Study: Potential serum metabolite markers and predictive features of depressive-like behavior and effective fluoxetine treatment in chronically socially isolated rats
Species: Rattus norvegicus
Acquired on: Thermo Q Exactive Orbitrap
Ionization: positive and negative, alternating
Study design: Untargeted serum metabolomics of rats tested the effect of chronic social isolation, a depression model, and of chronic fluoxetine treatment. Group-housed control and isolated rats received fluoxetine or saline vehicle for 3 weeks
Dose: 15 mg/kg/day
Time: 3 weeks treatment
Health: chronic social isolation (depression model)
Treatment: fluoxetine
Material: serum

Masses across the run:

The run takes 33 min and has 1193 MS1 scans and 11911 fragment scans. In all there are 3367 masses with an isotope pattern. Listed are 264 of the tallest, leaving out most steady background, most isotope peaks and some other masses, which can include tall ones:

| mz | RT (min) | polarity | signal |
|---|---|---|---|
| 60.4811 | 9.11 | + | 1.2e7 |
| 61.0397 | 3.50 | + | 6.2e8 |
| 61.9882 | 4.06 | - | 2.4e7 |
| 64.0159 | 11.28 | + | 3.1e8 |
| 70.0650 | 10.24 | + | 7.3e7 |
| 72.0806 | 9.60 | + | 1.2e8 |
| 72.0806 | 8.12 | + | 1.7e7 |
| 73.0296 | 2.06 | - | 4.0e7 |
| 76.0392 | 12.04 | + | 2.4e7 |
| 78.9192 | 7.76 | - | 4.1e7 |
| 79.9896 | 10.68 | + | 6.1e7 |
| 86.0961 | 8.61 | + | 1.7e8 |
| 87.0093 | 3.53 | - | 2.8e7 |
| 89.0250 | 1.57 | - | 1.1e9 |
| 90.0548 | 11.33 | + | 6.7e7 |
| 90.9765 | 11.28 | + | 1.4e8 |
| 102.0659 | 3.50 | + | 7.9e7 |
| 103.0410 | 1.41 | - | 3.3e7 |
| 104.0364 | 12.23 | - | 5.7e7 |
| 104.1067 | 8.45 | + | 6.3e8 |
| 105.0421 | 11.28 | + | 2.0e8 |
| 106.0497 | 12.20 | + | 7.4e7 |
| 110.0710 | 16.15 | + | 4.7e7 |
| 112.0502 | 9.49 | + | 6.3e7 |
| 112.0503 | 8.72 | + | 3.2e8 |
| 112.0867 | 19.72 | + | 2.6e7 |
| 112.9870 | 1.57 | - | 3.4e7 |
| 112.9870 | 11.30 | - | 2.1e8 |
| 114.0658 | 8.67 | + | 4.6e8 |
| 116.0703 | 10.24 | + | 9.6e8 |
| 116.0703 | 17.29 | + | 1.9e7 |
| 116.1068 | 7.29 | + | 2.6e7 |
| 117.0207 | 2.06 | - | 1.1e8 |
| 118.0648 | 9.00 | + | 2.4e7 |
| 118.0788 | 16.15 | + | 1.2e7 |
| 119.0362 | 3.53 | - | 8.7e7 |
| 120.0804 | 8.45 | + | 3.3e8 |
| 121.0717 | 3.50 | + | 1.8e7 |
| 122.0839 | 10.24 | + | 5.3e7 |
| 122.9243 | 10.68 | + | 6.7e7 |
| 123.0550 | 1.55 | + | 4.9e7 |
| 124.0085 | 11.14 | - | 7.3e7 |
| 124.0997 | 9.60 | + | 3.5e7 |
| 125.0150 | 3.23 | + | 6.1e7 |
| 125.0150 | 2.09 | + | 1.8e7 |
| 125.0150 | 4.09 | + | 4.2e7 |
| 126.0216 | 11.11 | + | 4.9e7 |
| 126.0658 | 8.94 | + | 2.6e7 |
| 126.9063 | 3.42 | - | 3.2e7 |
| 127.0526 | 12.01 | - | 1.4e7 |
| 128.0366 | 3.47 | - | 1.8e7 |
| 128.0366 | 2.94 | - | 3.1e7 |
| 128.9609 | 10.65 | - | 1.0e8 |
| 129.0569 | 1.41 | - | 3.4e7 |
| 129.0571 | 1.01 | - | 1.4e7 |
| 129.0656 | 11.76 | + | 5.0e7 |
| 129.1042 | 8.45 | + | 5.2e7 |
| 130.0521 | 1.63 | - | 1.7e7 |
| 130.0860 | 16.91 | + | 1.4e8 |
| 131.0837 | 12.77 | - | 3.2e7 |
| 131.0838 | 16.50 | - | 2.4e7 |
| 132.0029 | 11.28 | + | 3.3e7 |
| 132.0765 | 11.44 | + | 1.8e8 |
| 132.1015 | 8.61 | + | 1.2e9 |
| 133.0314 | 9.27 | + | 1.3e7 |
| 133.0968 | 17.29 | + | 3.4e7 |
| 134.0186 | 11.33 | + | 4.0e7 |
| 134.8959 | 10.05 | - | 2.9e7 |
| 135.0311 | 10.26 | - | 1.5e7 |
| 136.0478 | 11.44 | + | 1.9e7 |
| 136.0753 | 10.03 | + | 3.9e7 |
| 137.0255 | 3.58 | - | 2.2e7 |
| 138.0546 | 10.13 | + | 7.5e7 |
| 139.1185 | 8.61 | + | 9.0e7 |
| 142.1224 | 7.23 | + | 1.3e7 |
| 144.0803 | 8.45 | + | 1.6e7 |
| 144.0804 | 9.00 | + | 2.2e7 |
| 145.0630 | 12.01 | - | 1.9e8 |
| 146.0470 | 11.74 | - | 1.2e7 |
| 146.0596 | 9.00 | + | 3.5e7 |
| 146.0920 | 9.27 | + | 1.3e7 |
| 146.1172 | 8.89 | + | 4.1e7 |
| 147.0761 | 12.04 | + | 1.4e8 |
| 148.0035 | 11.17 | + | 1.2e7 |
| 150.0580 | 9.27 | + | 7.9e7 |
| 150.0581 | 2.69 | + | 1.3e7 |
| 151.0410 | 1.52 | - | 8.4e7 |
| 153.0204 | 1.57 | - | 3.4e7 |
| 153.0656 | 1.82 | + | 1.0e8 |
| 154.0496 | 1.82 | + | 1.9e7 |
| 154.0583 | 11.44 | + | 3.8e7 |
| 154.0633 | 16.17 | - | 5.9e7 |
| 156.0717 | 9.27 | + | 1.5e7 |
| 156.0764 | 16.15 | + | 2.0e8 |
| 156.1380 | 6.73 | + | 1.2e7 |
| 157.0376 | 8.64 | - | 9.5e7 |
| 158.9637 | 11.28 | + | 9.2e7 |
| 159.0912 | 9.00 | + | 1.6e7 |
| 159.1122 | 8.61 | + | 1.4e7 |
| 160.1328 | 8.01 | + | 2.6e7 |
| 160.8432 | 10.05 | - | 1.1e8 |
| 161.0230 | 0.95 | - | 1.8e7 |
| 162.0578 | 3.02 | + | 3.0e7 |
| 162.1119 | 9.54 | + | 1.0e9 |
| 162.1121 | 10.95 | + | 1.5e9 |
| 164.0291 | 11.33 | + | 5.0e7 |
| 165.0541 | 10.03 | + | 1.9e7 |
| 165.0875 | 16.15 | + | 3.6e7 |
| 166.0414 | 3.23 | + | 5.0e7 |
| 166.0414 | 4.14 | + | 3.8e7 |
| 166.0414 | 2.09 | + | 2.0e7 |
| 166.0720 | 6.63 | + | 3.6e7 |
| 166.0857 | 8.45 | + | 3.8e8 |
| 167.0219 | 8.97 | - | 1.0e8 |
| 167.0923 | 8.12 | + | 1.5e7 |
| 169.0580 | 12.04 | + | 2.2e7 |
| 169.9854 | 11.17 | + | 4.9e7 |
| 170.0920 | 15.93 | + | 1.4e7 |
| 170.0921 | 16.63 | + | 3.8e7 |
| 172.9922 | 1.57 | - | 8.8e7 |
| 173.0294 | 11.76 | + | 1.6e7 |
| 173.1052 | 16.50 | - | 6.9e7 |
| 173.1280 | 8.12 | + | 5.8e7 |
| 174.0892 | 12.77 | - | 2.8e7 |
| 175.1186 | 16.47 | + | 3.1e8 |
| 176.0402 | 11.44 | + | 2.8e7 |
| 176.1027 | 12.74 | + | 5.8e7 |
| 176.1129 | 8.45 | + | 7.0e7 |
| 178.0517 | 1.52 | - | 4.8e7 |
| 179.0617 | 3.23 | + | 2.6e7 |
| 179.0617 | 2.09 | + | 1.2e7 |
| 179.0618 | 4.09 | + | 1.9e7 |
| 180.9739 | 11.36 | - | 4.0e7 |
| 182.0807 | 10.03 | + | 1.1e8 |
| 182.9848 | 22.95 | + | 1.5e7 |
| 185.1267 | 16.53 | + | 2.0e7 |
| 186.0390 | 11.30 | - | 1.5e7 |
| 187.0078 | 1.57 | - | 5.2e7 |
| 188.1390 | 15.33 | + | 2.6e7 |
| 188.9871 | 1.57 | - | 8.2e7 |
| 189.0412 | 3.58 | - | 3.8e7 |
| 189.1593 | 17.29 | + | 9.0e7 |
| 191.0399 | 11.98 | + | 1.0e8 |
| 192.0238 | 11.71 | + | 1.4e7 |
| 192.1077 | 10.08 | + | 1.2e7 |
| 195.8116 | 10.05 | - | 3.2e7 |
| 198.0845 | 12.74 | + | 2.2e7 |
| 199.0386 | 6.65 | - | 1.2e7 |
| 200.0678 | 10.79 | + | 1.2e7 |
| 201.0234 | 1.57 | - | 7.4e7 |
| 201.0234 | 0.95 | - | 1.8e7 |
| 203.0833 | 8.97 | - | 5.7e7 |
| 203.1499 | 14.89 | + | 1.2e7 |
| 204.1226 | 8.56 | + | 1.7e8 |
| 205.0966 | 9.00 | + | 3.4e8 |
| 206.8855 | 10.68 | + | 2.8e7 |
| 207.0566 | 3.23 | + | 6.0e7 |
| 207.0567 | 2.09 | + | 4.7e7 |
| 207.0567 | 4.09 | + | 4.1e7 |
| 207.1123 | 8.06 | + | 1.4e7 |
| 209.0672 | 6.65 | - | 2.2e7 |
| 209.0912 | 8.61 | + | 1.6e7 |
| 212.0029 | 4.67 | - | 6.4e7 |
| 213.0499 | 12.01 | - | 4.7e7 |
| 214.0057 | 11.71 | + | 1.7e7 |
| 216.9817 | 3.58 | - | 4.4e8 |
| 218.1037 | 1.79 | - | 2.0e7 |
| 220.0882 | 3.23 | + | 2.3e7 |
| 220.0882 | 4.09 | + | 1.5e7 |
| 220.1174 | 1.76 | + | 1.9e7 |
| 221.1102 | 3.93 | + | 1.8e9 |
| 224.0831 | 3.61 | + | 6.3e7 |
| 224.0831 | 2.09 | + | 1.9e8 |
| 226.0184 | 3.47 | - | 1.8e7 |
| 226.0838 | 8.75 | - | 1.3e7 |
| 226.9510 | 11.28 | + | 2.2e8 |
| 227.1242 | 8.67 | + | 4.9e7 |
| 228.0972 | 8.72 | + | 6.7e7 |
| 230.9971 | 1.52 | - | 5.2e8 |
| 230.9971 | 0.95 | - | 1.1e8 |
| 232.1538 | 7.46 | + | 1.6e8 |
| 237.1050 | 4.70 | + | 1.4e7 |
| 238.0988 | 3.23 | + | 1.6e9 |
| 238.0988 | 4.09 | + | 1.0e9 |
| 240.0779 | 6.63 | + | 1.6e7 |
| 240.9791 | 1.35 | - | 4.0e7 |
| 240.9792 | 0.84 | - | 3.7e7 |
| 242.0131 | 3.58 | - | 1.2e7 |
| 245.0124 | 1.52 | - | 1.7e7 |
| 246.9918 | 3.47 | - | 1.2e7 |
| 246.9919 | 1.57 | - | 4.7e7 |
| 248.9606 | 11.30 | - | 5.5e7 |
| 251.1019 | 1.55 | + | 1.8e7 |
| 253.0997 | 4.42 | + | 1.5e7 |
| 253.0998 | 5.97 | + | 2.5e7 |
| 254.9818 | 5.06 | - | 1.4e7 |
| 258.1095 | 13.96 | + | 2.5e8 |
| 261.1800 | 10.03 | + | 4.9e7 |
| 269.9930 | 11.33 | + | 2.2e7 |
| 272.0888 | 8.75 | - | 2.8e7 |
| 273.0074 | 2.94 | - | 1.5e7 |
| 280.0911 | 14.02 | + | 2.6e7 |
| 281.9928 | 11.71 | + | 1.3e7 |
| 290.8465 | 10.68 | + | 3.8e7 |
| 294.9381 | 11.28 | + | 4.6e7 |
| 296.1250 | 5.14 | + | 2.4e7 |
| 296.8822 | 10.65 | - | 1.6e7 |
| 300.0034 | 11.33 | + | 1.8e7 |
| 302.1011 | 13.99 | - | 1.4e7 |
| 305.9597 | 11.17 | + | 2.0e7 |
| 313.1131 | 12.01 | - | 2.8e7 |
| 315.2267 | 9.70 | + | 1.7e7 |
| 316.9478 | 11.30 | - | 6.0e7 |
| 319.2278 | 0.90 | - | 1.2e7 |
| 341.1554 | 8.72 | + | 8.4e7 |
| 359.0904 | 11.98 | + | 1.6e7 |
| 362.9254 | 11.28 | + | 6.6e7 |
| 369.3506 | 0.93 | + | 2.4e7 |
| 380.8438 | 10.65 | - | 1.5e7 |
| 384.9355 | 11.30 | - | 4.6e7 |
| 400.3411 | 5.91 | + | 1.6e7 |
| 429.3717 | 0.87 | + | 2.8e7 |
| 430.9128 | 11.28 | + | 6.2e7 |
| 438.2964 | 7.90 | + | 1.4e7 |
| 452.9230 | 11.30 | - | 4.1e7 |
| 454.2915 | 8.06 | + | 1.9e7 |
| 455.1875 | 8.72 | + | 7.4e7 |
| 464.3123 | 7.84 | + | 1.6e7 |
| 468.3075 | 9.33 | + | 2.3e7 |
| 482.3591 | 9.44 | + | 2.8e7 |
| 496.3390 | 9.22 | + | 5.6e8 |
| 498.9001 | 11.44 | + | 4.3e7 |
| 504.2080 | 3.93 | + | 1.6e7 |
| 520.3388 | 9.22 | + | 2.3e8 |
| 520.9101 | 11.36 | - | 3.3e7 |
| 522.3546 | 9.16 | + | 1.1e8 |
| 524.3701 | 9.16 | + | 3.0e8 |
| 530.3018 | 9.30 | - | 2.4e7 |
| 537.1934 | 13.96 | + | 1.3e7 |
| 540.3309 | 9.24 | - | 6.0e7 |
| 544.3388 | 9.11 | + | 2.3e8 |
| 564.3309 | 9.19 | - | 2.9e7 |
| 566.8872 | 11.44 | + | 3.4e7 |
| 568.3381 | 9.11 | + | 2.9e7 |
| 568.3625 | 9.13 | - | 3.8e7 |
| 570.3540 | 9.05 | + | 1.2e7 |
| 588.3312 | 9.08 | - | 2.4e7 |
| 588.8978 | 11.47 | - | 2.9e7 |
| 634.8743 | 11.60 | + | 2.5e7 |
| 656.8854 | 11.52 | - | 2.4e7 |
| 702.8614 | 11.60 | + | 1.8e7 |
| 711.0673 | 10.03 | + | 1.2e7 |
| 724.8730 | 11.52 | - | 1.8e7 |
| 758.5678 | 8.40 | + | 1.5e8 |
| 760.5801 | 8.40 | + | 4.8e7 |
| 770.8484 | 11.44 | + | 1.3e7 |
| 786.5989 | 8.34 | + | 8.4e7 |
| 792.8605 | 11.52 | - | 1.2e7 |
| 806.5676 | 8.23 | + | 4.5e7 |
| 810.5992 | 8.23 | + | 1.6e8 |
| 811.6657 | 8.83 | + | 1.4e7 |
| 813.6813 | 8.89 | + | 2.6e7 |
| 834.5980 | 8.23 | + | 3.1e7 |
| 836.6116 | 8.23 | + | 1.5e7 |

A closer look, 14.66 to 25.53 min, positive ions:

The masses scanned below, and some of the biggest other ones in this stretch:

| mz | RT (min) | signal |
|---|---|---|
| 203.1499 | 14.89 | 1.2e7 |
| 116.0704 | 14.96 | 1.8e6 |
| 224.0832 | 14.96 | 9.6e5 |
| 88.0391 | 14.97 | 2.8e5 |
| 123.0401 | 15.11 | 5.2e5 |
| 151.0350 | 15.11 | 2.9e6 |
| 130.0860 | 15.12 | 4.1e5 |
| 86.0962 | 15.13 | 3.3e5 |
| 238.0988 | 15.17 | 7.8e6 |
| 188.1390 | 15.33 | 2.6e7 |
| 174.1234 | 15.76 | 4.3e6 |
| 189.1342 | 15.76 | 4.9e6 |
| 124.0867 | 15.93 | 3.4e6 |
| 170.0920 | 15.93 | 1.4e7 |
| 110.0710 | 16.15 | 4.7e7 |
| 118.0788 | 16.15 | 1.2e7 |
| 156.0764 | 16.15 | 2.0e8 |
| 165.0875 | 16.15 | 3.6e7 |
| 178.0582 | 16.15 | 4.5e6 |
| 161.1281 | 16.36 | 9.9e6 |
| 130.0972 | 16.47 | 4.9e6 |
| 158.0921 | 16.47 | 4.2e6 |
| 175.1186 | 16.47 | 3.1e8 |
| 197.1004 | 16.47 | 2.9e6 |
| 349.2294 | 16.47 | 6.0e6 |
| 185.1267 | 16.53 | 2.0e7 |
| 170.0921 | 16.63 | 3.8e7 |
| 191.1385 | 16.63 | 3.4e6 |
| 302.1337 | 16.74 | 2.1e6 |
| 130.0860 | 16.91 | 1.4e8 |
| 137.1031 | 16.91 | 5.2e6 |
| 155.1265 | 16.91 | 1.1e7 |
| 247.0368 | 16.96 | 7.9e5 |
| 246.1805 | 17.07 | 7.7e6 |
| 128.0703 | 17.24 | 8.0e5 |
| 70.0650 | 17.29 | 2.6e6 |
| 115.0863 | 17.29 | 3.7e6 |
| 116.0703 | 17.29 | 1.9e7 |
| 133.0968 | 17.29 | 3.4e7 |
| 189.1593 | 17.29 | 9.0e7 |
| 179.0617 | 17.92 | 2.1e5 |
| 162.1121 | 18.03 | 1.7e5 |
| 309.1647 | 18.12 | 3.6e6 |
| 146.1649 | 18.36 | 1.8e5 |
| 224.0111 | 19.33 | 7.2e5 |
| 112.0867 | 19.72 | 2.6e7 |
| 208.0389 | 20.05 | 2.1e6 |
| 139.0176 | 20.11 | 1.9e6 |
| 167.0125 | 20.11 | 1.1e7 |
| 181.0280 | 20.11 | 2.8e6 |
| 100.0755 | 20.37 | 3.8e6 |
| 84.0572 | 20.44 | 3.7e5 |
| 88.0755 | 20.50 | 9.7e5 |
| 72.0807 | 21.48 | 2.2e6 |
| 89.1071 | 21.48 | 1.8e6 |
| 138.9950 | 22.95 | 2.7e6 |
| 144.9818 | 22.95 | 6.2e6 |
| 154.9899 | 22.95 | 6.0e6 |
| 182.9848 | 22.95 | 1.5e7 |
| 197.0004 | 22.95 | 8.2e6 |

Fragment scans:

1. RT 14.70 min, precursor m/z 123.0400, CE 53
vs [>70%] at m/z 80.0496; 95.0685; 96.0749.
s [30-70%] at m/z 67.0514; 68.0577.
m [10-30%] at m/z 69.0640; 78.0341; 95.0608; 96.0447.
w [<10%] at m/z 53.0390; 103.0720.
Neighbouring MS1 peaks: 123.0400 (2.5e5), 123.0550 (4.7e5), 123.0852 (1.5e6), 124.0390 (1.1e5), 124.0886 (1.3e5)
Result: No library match. Formula: undetermined. The spectrum may be mixed.

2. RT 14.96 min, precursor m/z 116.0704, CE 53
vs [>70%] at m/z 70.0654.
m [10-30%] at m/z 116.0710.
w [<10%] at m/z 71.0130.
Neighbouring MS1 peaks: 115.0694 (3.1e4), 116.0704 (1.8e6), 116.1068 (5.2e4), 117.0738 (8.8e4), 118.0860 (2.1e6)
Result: Ion formula C5H10NO2+; adduct and structure open. Class: Carboxylic acids and derivatives. May be an in-source fragment.
Peak assignments: 70.0654 = C4H8N+; 116.0710 = C5H10NO2+ precursor

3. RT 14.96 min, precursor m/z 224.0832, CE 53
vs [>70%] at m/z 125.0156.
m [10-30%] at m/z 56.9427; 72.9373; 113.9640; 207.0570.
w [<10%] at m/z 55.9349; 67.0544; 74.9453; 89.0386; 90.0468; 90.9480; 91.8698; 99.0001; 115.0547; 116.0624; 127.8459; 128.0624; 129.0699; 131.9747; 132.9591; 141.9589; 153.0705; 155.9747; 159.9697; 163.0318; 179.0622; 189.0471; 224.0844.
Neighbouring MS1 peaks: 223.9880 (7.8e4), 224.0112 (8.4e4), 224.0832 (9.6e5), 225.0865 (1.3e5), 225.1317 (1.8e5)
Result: Ion formula C12H15ClNO+; adduct and structure open. Class: Benzene and substituted derivatives.
Peak assignments: 67.0544 = C5H7+; 89.0386 = C7H5+; 99.0001 = C5H4Cl+; 115.0547 = C9H7+; 125.0156 = C7H6Cl+; 129.0699 = C10H9+; 163.0318 = C10H8Cl+; 179.0622 = C11H12Cl+; 189.0471 = C12H10Cl+; 207.0570 = C12H12ClO+; 224.0844 = C12H15ClNO+ precursor

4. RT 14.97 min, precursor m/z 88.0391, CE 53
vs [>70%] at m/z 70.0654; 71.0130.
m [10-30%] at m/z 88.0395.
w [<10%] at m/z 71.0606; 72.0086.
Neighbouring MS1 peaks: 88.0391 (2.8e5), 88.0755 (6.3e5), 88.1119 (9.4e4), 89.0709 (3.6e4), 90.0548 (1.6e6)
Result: Ion formula C3H6NO2+; adduct and structure open.
Peak assignments: 71.0130 = C3H3O2+; 72.0086 = C2H2NO2+; 88.0395 = C3H6NO2+ precursor

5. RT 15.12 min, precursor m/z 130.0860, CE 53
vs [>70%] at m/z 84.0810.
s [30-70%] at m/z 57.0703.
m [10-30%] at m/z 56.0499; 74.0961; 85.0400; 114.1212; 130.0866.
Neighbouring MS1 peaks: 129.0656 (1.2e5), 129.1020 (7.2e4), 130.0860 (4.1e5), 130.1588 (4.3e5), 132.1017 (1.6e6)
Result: Likely formula C6H11NO2 ([M+H]+, ion C6H12NO2+). Class: Carboxylic acids and derivatives.
Peak assignments: 56.0499 = C3H6N+; 57.0703 = C4H9+; 74.0961 = C4H12N+; 84.0810 = C5H10N+; 130.0866 = C6H12NO2+ precursor

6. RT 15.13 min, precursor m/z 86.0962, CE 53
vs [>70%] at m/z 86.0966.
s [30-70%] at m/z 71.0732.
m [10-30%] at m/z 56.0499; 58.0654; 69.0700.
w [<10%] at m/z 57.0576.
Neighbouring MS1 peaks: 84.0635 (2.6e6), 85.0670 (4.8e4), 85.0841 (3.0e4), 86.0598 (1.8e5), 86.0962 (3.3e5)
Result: Ion formula C5H12N+; adduct and structure open.
Peak assignments: 56.0499 = C3H6N+; 58.0654 = C3H8N+; 69.0700 = C5H9+; 86.0966 = C5H12N+ precursor

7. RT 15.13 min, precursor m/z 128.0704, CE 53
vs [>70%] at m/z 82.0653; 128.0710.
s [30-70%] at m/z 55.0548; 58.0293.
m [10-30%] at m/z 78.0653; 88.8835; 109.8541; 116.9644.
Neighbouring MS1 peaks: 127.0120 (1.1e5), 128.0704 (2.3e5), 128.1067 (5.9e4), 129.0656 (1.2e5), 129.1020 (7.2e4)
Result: Ion formula C6H10NO2+; adduct and structure open.
Peak assignments: 55.0548 = C4H7+; 58.0293 = C2H4NO+; 82.0653 = C5H8N+; 128.0710 = C6H10NO2+ precursor
Ranked candidates for C6H9NO2 [M+H]+: 2,3,4,5-tetrahydropyridine-2-carboxylic acid, O=C(O)C1CCCC=N1, p=0.17; 4-Methylene-proline, C=C1CNC(C(=O)O)C1, p=0.10; 4-methyl-2-pyrroline-5-carboxylic acid, CC1C=CNC1C(=O)O, p=0.10; not listed, p=0.63

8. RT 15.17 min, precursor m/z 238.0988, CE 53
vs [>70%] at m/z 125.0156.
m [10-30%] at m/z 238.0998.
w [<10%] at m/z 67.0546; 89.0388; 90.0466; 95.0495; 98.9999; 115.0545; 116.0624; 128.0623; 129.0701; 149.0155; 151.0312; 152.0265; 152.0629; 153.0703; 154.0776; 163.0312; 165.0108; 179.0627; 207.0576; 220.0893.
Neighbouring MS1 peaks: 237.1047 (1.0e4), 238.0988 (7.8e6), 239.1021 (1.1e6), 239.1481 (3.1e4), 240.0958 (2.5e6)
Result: [M+H]+, C13H16ClNO, CNC1(c2ccccc2Cl)CCCCC1=O, Ketamine [level 2]. Belongs to Benzenoids / Benzene and substituted derivatives.
Peak assignments: 67.0546 = C5H7+; 89.0388 = C7H5+; 98.9999 = C5H4Cl+; 115.0545 = C9H7+; 125.0156 = C7H6Cl+ chlorobenzyl; 129.0701 = C10H9+; 149.0155 = C9H6Cl+; 151.0312 = C9H8Cl+; 152.0265 = C8H7ClN+; 163.0312 = C10H8Cl+; 165.0108 = C9H6ClO+; 238.0998 = C13H17ClNO+ precursor

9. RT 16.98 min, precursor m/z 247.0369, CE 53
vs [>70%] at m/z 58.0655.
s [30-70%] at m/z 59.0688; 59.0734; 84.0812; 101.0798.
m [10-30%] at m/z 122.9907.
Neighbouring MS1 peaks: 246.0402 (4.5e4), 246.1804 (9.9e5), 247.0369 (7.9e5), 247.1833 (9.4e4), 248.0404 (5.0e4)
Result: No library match. Formula: undetermined.

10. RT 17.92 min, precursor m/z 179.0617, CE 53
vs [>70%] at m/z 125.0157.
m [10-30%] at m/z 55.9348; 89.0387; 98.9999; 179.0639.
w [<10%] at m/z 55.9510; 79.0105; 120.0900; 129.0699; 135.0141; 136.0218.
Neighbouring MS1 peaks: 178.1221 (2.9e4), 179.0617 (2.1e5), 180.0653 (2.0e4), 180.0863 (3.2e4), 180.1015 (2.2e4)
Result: Tentative composition C11H12Cl+.
Peak assignments: 89.0387 = C7H5+; 98.9999 = C5H4Cl+; 125.0157 = C7H6Cl+; 129.0699 = C10H9+; 179.0639 = C11H12Cl+ precursor
Ranked candidates for C11H13ClO [M+H-H2O]+: 1-(4-chlorophenyl)cyclopentan-1-ol, OC1(c2ccc(Cl)cc2)CCCC1, p=0.13; 1-(2-chlorophenyl)cyclopentan-1-ol, OC1(c2ccccc2Cl)CCCC1, p=0.06; not listed, p=0.81

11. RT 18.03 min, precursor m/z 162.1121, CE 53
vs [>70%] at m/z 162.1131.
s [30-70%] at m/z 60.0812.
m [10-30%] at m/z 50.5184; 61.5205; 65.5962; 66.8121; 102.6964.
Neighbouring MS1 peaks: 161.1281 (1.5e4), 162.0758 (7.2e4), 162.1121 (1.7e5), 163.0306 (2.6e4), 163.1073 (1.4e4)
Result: Ion formula C7H16NO3+; adduct and structure open. This scan alone may not settle the call.

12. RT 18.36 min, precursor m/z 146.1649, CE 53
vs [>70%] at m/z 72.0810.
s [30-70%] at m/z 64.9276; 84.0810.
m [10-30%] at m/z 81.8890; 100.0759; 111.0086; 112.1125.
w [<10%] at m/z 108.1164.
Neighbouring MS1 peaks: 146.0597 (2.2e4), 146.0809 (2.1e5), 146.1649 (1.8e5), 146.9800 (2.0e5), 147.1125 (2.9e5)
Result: Ion formula C7H20N3+; adduct and structure open. This scan alone may not settle the call. Much of the strong signal is not assigned to this ion. The spectrum may be mixed.

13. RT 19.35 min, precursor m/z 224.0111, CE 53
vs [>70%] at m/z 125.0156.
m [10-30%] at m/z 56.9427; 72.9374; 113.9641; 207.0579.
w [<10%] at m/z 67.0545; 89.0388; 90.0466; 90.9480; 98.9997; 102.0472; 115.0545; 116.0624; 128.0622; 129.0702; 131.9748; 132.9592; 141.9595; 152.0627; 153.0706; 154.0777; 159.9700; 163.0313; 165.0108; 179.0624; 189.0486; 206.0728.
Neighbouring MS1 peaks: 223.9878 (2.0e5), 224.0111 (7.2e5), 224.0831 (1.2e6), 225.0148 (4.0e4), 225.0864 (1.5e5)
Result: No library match. Formula: undetermined. The spectrum may be mixed.

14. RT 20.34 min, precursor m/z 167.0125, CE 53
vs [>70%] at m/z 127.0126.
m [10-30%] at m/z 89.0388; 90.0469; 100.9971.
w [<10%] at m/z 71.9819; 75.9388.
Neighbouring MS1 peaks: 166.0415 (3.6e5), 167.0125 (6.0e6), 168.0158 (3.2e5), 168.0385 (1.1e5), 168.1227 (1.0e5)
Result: Likely calcium adduct ion: CaC5H7N2O2+. This scan alone may not settle the call.

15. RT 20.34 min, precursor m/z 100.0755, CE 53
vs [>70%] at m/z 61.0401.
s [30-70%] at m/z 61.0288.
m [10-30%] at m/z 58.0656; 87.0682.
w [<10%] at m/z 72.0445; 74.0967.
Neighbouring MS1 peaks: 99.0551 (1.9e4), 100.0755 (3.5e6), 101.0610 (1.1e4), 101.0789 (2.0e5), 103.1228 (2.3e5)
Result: Ion formula C5H10NO+; adduct and structure open. Much of the strong signal is not assigned to this ion.

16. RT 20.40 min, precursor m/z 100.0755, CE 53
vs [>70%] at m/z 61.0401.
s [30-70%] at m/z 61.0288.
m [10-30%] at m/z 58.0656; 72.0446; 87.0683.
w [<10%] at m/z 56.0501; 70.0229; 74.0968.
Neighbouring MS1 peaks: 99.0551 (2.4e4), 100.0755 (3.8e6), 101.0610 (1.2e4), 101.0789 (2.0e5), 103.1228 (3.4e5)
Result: Ion formula C5H10NO+; adduct and structure open. Much of the strong signal is not assigned to this ion.

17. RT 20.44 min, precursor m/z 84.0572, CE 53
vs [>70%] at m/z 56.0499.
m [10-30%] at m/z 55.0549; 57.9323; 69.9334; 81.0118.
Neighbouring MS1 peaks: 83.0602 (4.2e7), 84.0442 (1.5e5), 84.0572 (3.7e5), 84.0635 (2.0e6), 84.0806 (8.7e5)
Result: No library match. Formula: undetermined. The spectrum may be mixed.

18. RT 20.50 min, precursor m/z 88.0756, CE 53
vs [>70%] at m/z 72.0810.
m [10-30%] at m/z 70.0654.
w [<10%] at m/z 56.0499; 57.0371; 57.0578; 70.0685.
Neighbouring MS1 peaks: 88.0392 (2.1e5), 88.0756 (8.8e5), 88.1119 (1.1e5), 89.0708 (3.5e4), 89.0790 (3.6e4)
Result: Likely formula C4H9NO ([M+H]+, ion C4H10NO+).

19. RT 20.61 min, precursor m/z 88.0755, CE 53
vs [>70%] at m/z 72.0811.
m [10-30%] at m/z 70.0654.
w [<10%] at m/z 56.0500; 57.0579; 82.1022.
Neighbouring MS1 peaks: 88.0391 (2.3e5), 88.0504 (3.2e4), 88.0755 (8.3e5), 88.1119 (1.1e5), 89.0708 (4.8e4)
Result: Likely formula C4H9NO ([M+H]+, ion C4H10NO+).

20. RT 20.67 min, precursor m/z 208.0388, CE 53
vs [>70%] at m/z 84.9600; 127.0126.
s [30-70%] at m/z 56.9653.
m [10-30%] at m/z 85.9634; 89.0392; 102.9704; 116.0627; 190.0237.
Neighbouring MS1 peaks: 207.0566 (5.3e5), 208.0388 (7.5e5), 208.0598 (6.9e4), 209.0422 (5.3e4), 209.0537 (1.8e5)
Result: Reads as inorganic or metal-containing ion.

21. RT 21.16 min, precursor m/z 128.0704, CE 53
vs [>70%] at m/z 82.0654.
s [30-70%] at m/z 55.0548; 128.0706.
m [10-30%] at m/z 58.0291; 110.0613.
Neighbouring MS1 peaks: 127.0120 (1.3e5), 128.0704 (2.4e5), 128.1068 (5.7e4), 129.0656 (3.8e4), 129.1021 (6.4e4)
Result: Likely formula C6H9NO2 ([M+H]+, ion C6H10NO2+).
Peak assignments: 55.0548 = C4H7+; 58.0291 = C2H4NO+; 82.0654 = C5H8N+; 110.0613 = C6H8NO+; 128.0706 = C6H10NO2+ precursor

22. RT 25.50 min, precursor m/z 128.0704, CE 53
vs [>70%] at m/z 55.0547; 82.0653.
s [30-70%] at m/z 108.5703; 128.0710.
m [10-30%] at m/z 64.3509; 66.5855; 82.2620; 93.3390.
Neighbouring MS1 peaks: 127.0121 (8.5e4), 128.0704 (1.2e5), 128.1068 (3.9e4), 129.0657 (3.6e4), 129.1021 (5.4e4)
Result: Ion formula C6H10NO2+; adduct and structure open.
Peak assignments: 55.0547 = C4H7+; 82.0653 = C5H8N+; 128.0710 = C6H10NO2+ precursor
Ranked candidates: O=C(O)C1=NCCCC1 as [M+H]+, p=0.16; Isoguvacine, O=C(O)C1=CCNCC1 as [M+H]+, p=0.07; O=C(O)C1CCC(O)CN1 as [M+H-H2O]+, p=0.04; 4-Methylene-proline, C=C1CNC(C(=O)O)C1 as [M+H]+, p=0.04; not listed, p=0.69

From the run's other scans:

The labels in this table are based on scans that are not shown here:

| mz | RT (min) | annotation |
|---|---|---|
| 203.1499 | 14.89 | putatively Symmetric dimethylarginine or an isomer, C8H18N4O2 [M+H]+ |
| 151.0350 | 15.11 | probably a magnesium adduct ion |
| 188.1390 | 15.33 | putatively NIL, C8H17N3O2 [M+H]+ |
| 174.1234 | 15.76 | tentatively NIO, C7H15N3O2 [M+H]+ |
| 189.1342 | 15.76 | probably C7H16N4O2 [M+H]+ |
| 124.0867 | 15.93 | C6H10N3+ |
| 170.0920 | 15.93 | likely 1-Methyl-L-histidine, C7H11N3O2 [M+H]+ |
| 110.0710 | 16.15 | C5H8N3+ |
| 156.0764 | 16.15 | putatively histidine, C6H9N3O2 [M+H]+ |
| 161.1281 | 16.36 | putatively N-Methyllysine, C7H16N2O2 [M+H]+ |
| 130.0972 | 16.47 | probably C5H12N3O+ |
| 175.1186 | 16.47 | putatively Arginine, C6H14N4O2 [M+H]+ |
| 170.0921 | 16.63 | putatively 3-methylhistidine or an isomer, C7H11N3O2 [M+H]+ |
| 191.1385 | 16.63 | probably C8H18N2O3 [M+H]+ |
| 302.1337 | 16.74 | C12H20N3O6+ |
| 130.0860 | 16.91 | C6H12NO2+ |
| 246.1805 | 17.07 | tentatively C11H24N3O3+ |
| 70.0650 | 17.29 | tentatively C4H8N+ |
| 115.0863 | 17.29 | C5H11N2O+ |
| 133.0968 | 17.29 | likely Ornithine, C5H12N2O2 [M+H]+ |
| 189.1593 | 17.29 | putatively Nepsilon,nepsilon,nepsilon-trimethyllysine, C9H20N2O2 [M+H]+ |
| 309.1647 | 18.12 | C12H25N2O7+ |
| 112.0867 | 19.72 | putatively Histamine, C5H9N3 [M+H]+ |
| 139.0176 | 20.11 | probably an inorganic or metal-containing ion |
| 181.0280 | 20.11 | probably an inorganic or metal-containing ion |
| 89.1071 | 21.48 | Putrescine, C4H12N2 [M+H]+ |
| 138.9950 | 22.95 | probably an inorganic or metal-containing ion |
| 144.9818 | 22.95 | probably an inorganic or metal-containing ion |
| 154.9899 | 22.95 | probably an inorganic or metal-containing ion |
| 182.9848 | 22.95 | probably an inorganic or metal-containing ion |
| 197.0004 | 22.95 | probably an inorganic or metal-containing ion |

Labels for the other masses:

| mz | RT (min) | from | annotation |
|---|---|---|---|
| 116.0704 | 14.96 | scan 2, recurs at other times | C5H10NO2+ (perhaps background, or a peak's tail) |
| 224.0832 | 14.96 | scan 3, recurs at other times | C12H15ClNO+ (perhaps background, or a peak's tail) |
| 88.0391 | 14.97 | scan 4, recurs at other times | C3H6NO2+ (perhaps background, or a peak's tail) |
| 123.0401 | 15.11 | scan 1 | unknown |
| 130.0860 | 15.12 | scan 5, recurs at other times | probably C6H11NO2 [M+H]+ (perhaps background, or a peak's tail) |
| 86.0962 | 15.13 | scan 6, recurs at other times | C5H12N+ (perhaps background, or a peak's tail) |
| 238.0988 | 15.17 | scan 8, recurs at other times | putatively Ketamine, C13H16ClNO [M+H]+ (perhaps background, or a peak's tail) |
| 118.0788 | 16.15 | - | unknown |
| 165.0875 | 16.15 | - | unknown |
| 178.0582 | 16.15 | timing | probably [M+Na]+ of the molecule that gives 156.0764 (putatively histidine) |
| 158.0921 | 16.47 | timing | probably [M+H-NH3]+ of the molecule that gives 175.1186 (putatively Arginine) |
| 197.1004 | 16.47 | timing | probably [M+Na]+ of the molecule that gives 175.1186 (putatively Arginine) |
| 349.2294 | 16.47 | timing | probably [2M+H]+ of the molecule that gives 175.1186 (putatively Arginine) |
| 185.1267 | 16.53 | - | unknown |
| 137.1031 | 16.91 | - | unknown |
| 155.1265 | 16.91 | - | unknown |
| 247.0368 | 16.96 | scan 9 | unknown |
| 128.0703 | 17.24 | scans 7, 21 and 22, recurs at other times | probably C6H9NO2 [M+H]+ (perhaps background, or a peak's tail) |
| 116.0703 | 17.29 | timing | probably [M+H-NH3]+ of the molecule that gives 133.0968 (likely Ornithine) |
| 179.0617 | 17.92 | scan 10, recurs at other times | tentatively C11H12Cl+ (perhaps background, or a peak's tail) |
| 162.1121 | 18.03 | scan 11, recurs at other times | probably C7H16NO3+ (perhaps background, or a peak's tail) |
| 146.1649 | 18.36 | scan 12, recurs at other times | probably C7H20N3+ (the spectrum may be mixed) (perhaps background, or a peak's tail) |
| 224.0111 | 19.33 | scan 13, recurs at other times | unknown (perhaps background, or a peak's tail) |
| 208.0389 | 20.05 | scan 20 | probably an inorganic or metal-containing ion |
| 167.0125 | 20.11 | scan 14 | probably a calcium adduct ion |
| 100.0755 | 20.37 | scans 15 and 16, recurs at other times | probably C5H10NO+ (the spectrum may be mixed) (perhaps background, or a peak's tail) |
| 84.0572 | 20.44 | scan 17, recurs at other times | unknown (perhaps background, or a peak's tail) |
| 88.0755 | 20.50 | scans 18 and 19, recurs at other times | probably C4H9NO [M+H]+ (perhaps background, or a peak's tail) |
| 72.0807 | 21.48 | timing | probably [M+H-NH3]+ of the molecule that gives 89.1071 (Putrescine) |

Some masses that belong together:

- At 16.15 min, 2 masses probably come from one molecule, putatively histidine (C6H9N3O2): 156.0764 [M+H]+ and 178.0582 [M+Na]+.
- At 16.47 min, 4 masses probably come from one molecule, putatively Arginine (C6H14N4O2): 175.1186 [M+H]+, 197.1004 [M+Na]+, 349.2294 [2M+H]+ and 158.0921 [M+H-NH3]+.
- At 17.29 min, 2 masses probably come from one molecule, likely Ornithine (C5H12N2O2): 133.0968 [M+H]+ and 116.0703 [M+H-NH3]+.
- At 21.48 min, 2 masses probably come from one molecule, Putrescine (C4H12N2): 89.1071 [M+H]+ and 72.0807 [M+H-NH3]+.